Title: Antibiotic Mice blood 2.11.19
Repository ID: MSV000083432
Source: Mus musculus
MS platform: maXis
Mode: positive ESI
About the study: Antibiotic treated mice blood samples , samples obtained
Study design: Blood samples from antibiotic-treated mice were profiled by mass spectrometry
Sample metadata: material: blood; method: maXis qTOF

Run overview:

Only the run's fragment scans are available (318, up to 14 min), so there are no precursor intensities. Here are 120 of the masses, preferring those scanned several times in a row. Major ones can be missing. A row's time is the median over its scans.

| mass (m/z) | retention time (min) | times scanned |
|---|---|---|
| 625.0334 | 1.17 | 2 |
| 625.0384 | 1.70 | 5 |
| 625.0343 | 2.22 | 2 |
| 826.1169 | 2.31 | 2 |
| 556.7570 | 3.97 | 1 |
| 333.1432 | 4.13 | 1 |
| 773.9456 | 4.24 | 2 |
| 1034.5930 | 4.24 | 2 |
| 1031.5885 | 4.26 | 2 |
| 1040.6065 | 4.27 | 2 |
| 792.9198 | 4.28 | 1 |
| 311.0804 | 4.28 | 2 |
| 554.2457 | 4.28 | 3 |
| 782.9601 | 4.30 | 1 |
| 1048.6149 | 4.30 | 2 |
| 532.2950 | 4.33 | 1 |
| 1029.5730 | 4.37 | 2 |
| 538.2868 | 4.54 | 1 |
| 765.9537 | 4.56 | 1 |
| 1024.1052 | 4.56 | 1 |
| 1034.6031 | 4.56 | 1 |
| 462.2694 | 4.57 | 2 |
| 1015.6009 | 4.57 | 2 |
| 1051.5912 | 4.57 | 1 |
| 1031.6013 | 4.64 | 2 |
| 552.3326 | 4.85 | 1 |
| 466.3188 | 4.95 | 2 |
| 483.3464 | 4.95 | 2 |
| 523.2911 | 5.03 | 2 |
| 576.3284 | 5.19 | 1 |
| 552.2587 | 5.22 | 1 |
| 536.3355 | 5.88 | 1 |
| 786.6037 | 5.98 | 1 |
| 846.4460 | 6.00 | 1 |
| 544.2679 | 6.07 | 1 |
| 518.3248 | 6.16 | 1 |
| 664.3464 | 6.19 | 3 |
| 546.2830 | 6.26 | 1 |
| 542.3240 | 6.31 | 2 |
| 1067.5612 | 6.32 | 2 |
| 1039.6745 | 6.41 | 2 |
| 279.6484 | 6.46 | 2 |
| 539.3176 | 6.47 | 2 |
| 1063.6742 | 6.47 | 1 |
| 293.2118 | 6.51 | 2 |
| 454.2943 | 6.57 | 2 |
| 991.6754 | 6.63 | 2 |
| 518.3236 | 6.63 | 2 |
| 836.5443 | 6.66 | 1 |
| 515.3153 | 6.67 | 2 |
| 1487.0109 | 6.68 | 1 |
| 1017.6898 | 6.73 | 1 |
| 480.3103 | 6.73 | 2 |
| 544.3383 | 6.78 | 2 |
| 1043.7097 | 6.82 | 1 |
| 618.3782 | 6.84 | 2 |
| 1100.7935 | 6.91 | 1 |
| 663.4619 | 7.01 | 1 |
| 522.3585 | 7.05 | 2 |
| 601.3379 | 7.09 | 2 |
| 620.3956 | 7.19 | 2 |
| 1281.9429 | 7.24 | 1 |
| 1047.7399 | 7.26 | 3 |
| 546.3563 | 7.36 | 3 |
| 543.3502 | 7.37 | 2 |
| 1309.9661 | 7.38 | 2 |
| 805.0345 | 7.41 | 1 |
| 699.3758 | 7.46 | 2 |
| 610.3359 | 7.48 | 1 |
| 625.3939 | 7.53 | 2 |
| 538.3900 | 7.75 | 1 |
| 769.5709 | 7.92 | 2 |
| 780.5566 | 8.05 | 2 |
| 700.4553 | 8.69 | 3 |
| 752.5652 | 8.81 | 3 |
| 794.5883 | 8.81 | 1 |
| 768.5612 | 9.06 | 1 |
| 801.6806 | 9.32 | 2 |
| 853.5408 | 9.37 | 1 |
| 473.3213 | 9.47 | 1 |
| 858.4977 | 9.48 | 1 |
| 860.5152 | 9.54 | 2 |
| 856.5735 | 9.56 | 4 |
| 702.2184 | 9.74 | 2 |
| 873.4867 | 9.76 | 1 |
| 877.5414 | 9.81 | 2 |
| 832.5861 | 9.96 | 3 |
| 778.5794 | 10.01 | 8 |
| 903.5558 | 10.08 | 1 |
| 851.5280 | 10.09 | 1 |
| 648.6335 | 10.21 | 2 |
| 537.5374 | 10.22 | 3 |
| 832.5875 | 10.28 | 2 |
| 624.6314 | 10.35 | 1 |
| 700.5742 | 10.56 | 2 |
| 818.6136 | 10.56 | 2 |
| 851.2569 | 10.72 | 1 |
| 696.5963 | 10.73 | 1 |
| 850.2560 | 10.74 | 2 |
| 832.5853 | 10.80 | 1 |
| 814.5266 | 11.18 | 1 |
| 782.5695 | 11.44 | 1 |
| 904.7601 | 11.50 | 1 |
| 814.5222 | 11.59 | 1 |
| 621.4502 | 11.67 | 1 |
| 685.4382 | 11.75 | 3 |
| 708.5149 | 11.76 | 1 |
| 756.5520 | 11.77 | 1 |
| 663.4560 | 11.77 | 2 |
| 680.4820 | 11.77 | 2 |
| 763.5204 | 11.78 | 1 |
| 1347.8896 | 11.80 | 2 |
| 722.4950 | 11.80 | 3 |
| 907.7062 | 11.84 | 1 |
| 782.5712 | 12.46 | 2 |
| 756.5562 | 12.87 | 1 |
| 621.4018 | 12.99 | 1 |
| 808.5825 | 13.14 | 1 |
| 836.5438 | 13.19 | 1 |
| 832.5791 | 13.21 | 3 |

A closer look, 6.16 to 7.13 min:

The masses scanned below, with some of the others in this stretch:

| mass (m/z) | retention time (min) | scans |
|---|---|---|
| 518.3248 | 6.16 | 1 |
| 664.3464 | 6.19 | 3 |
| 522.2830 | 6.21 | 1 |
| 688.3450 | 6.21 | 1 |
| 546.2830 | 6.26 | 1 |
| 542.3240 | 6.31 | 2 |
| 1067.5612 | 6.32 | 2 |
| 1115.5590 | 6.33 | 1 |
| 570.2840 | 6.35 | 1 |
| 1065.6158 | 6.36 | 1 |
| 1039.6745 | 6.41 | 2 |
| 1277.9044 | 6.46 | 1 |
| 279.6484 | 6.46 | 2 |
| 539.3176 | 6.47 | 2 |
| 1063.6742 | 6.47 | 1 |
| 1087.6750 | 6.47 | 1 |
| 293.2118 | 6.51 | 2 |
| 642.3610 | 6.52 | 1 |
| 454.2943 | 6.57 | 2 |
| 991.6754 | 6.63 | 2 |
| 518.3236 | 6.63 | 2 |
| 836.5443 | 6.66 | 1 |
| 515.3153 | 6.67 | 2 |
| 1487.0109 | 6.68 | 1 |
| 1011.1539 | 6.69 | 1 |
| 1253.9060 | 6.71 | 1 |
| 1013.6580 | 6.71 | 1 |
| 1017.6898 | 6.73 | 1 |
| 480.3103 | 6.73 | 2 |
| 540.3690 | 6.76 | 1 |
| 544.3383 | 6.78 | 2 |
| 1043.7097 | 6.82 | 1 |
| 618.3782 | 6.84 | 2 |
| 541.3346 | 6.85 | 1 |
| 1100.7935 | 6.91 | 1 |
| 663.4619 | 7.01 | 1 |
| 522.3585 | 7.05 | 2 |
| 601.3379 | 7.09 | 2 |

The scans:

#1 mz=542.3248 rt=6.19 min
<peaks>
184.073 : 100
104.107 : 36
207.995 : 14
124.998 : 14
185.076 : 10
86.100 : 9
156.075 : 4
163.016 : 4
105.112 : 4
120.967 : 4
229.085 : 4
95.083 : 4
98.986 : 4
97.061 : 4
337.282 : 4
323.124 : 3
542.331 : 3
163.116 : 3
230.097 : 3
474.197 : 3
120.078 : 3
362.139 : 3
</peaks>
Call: Probably LPC 20:5, C28H48NO7P, as [M+H]+. Confidence 0.80.
Fragment ions:
124.998: C2H6O4P+
120.967: C2H2O4P+
104.107: C5H14NO+
95.083: C7H11+

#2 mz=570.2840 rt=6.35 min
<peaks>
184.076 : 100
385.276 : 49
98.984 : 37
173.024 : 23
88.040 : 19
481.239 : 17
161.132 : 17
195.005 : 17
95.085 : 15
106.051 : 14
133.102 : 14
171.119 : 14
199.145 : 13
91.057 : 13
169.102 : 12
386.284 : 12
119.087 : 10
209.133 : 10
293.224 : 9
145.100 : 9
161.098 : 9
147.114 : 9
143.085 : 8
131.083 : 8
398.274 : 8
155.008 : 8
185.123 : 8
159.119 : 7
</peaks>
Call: Probably LPS 22:6, C28H44NO9P, as [M+H]+. Confidence 0.78.
Fragment ions:
386.284: C21H41NO3P+ (C7H4O6 lost)
385.276: C25H37O3+ (C3H8NO6P lost)
209.133: C16H17+
169.102: C13H13+
161.132: C12H17+
161.098: C11H13O+
145.100: C11H13+
143.085: C11H11+
133.102: C10H13+
106.051: C3H8NO3+
98.984: H4O4P+
95.085: C7H11+
88.040: C3H6NO2+

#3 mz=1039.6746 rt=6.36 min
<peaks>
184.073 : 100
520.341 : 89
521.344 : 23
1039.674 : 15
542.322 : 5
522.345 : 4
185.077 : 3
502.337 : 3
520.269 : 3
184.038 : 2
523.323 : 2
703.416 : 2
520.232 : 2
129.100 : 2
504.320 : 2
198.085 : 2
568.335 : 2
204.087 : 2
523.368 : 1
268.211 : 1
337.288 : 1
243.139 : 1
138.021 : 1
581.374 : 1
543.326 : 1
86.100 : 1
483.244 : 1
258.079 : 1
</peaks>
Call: Ion formula probably C52H101N2O14P2+.

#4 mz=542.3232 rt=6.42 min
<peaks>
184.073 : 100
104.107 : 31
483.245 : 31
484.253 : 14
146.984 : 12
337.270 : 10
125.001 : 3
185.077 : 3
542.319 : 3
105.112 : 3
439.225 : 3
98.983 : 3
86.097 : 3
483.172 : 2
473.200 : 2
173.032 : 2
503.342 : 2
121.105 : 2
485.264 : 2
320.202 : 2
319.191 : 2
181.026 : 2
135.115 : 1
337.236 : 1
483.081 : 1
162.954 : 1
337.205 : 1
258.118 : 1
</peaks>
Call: Ion formula probably C26H50NNaO7P+. Confidence 0.87. Class: Glycerophospholipids.
Fragment ions:
542.319: C26H50NNaO7P+ precursor
483.245: C23H41NaO7P+ (C3H9N lost)
146.984: C4H4O4P+
104.107: C5H14NO+

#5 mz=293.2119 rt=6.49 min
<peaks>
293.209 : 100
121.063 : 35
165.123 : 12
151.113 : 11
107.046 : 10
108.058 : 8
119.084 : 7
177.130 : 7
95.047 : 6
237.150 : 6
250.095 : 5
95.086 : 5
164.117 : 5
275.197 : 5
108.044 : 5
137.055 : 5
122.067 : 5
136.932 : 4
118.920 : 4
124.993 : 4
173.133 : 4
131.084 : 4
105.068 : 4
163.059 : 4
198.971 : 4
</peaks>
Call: Ion formula probably C18H29O3+.

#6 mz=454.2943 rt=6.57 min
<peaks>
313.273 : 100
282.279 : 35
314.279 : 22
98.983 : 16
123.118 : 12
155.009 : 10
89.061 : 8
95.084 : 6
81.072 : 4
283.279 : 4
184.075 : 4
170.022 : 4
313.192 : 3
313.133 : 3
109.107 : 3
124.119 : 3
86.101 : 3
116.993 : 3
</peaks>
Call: Probably LPE 16:0, C21H44NO7P, as [M+H]+. Confidence 0.81.
Fragment ions:
313.273: C19H37O3+ (C2H8NO4P lost)
282.279: C18H36NO+ (C3H9O6P lost)
155.009: C3H8O5P+
123.118: C9H15+
98.983: H4O4P+
95.084: C7H11+
89.061: C4H9O2+

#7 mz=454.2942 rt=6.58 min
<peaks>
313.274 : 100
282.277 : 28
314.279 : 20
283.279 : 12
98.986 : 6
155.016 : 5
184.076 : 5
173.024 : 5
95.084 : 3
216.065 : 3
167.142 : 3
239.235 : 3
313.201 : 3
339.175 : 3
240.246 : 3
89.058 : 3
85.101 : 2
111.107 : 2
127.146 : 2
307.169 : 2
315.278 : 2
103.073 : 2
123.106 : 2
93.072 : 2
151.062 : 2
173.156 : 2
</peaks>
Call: Ion formula C21H45NO7P+; adduct and structure open. Confidence 1.00.
Fragment ions:
313.274: C19H37O3+ (C2H8NO4P lost)
282.277: C18H36NO+ (C3H9O6P lost)

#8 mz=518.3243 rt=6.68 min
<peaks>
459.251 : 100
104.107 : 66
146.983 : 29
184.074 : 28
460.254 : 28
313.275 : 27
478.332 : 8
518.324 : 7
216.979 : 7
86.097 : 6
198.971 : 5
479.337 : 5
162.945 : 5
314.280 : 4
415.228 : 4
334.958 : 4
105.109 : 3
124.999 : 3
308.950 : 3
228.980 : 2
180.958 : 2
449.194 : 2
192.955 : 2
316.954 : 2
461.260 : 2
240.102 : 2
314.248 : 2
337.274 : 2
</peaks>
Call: Lipid LPC 16:0 (C24H50NO7P, [M+Na]+); chains and positions are not fixed. Confidence 0.94.
Fragment ions:
518.324: C24H50NNaO7P+ precursor
478.332: C24H49NO6P+ (HNaO lost)
459.251: C21H41NaO7P+ (C3H9N lost)
313.275: C19H37O3+
104.107: C5H14NO+
86.097: C5H12N+

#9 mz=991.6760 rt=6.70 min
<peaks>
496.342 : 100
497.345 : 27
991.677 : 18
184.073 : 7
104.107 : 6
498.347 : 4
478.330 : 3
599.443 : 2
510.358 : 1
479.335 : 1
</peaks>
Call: Comes out with scan 8, and together they fit one molecule, C24H50NO7P, as [M+Na]+ there and [2M+H]+ here. That would make the ion C48H101N2O14P2+.
Fragment ions:
991.677: C48H101N2O14P2+ precursor
104.107: C5H14NO+

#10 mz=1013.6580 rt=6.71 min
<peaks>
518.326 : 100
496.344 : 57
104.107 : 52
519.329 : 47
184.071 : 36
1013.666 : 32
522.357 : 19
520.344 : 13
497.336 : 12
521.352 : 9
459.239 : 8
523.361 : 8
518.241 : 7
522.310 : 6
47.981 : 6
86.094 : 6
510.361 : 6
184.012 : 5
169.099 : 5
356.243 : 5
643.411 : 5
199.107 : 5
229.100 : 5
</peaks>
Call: Comes out with scan 8, and together they fit one molecule, C24H50NO7P, as [M+Na]+ there and [2M+Na]+ here. So this ion is probably C48H100N2NaO14P2+.
Fragment ions:
104.107: C5H14NO+

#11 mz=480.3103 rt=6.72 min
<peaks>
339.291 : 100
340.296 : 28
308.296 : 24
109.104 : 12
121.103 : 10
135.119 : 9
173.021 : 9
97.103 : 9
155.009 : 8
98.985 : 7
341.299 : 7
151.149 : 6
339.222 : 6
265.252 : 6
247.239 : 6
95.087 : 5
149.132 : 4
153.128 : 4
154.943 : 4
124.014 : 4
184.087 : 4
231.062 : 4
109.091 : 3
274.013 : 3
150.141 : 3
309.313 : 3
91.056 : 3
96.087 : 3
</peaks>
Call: C23H47NO7P+; most likely C23H46NO7P as [M+H]+. No structure assigned. A better scan would help confirm this. Confidence 0.78.
Fragment ions:
339.291: C21H39O3+ (C2H8NO4P lost)
308.296: C20H38NO+ (C3H9O6P lost)
265.252: C18H33O+
173.021: C3H10O6P+
155.009: C3H8O5P+
153.128: C10H17O+
151.149: C11H19+
149.132: C11H17+
124.014: C2H7NO3P+
98.985: H4O4P+
95.087: C7H11+

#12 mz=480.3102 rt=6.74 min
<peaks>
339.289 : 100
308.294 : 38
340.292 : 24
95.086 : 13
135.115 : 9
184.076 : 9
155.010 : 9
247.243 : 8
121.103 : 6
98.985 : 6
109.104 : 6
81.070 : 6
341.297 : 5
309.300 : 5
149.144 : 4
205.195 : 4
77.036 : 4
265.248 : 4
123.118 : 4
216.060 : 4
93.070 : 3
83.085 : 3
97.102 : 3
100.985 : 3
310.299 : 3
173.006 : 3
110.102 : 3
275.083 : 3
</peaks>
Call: Ion formula probably C23H47NO7P+. A better scan would help confirm this. Confidence 0.88.
Fragment ions:
339.289: C21H39O3+ (C2H8NO4P lost)
308.294: C20H38NO+ (C3H9O6P lost)
247.243: C18H31+
155.010: C3H8O5P+
98.985: H4O4P+
95.086: C7H11+
81.070: C6H9+

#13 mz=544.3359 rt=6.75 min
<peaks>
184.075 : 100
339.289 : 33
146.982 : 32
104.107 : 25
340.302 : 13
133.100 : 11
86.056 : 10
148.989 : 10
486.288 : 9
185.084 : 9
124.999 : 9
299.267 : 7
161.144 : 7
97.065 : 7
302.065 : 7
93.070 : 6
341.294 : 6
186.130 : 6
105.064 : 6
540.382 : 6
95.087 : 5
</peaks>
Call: Ion formula probably C28H51NO7P+. Confidence 0.77.
Fragment ions:
340.302: C24H38N+
339.289: C21H39O3+
146.982: C4H4O4P+
133.100: C10H13+
124.999: C2H6O4P+
104.107: C5H14NO+
97.065: C6H9O+
95.087: C7H11+
93.070: C7H9+

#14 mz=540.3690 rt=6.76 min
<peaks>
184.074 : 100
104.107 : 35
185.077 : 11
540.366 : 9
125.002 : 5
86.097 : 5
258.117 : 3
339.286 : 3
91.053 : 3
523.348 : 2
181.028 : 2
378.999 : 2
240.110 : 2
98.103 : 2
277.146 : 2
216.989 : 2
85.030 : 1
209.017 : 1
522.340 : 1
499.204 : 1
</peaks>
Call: C26H55NO8P+; most likely C26H54NO8P as [M+H]+. No structure assigned. Confidence 0.89.
Fragment ions:
540.366: C26H55NO8P+ precursor
104.107: C5H14NO+
86.097: C5H12N+

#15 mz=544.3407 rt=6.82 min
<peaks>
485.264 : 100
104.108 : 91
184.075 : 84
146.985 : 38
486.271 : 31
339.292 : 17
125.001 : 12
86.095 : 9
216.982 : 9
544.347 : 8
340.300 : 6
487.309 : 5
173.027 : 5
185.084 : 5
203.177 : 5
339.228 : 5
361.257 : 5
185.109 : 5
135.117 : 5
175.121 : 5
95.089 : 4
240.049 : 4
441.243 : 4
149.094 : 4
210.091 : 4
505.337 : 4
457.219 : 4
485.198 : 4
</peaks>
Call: C26H52NNaO7P+; most likely C26H52NO7P as [M+Na]+. No structure assigned. Confidence 0.97.
Fragment ions:
485.264: C23H43NaO7P+ (C3H9N lost)
149.094: C8H14NaO+
146.985: C4H4O4P+
135.117: C10H15+
104.108: C5H14NO+
86.095: C5H12N+

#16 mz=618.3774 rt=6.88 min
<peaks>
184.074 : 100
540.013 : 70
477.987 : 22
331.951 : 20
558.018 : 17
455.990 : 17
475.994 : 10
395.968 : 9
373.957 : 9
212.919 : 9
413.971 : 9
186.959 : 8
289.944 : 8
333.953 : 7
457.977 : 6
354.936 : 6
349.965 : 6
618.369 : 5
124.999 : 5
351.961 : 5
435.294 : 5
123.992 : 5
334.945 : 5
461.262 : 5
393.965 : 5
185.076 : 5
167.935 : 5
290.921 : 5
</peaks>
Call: Ion formula probably C31H57NO9P+. Some main peaks are unassigned, so the spectrum may be mixed.

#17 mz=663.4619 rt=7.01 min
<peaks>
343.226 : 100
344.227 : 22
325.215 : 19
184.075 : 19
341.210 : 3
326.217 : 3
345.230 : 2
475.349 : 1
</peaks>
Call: Ion formula probably C40H64NaO6+. A better scan would help confirm this. Confidence 0.84.

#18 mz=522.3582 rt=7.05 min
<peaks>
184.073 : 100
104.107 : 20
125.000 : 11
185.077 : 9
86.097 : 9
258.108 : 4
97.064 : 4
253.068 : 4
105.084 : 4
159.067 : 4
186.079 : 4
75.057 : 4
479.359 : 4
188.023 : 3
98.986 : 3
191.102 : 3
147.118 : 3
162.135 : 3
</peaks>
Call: Ion formula C26H53NO7P+; adduct and structure open. Confidence 1.00.
Fragment ions:
258.108: C8H21NO6P+
125.000: C2H6O4P+
104.107: C5H14NO+
97.064: C6H9O+
86.097: C5H12N+

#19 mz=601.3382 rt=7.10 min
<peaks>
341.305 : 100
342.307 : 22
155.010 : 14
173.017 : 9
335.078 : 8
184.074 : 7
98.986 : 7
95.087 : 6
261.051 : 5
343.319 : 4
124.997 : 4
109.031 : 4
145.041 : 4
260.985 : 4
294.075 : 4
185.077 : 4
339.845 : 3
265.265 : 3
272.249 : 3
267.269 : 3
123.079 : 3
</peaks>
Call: Probably LPI 18:0, C27H53O12P, as [M+H]+. Confidence 0.75.
Fragment ions:
343.319: C21H43O3+
341.305: C21H41O3+
261.051: C10H14O6P+
155.010: C3H8O5P+
98.986: H4O4P+

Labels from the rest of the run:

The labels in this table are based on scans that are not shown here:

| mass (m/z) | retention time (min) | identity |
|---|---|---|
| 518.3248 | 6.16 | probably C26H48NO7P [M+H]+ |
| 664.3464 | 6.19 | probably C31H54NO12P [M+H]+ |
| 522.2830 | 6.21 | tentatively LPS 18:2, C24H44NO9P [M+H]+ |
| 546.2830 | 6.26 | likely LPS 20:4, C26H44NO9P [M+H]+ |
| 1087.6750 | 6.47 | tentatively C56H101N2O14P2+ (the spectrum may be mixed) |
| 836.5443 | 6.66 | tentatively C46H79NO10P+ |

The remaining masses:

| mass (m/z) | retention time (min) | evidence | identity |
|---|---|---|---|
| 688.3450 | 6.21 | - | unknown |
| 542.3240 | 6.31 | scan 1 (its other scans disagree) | likely LPC 20:5, C28H48NO7P [M+H]+ |
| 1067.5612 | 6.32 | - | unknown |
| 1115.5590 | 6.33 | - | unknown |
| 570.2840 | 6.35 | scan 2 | likely LPS 22:6, C28H44NO9P [M+H]+ |
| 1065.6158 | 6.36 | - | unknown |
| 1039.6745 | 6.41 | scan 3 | tentatively C52H101N2O14P2+ |
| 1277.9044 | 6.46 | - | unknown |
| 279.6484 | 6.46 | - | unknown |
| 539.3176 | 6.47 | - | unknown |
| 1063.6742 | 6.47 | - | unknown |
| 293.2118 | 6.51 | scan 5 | tentatively C18H29O3+ |
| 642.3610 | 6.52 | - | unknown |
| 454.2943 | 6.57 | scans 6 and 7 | likely LPE 16:0, C21H44NO7P [M+H]+ |
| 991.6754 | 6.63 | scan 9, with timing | probably [2M+H]+ of the molecule that gives 518.3236 (LPC 16:0) |
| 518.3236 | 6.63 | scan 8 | LPC 16:0, C24H50NO7P [M+Na]+ |
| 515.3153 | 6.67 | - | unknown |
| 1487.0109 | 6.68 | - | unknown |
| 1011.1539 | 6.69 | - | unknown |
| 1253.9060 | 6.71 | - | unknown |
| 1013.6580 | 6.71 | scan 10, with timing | probably [2M+Na]+ of the molecule that gives 518.3236 (LPC 16:0) |
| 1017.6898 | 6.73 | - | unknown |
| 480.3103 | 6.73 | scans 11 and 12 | probably C23H46NO7P [M+H]+ |
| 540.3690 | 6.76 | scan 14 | probably C26H54NO8P [M+H]+ |
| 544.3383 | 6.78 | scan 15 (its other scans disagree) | probably C26H52NO7P [M+Na]+ |
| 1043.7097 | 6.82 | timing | probably [2M+H]+ of the molecule that gives 544.3383 (C26H52NO7P) |
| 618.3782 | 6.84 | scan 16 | tentatively C31H57NO9P+ (the spectrum may be mixed) |
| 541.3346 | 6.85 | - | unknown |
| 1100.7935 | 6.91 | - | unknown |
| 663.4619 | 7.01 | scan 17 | tentatively C40H64NaO6+ |
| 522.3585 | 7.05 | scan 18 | C26H53NO7P+ |
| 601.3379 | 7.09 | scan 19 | likely LPI 18:0, C27H53O12P [M+H]+ |

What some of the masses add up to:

- At 6.63 min, 3 masses probably come from one molecule, LPC 16:0 (C24H50NO7P): 518.3236 [M+Na]+, 991.6754 [2M+H]+ and 1013.6580 [2M+Na]+.
- At 6.78 min, 2 masses probably come from one molecule, C26H52NO7P: 544.3383 [M+Na]+ and 1043.7097 [2M+H]+.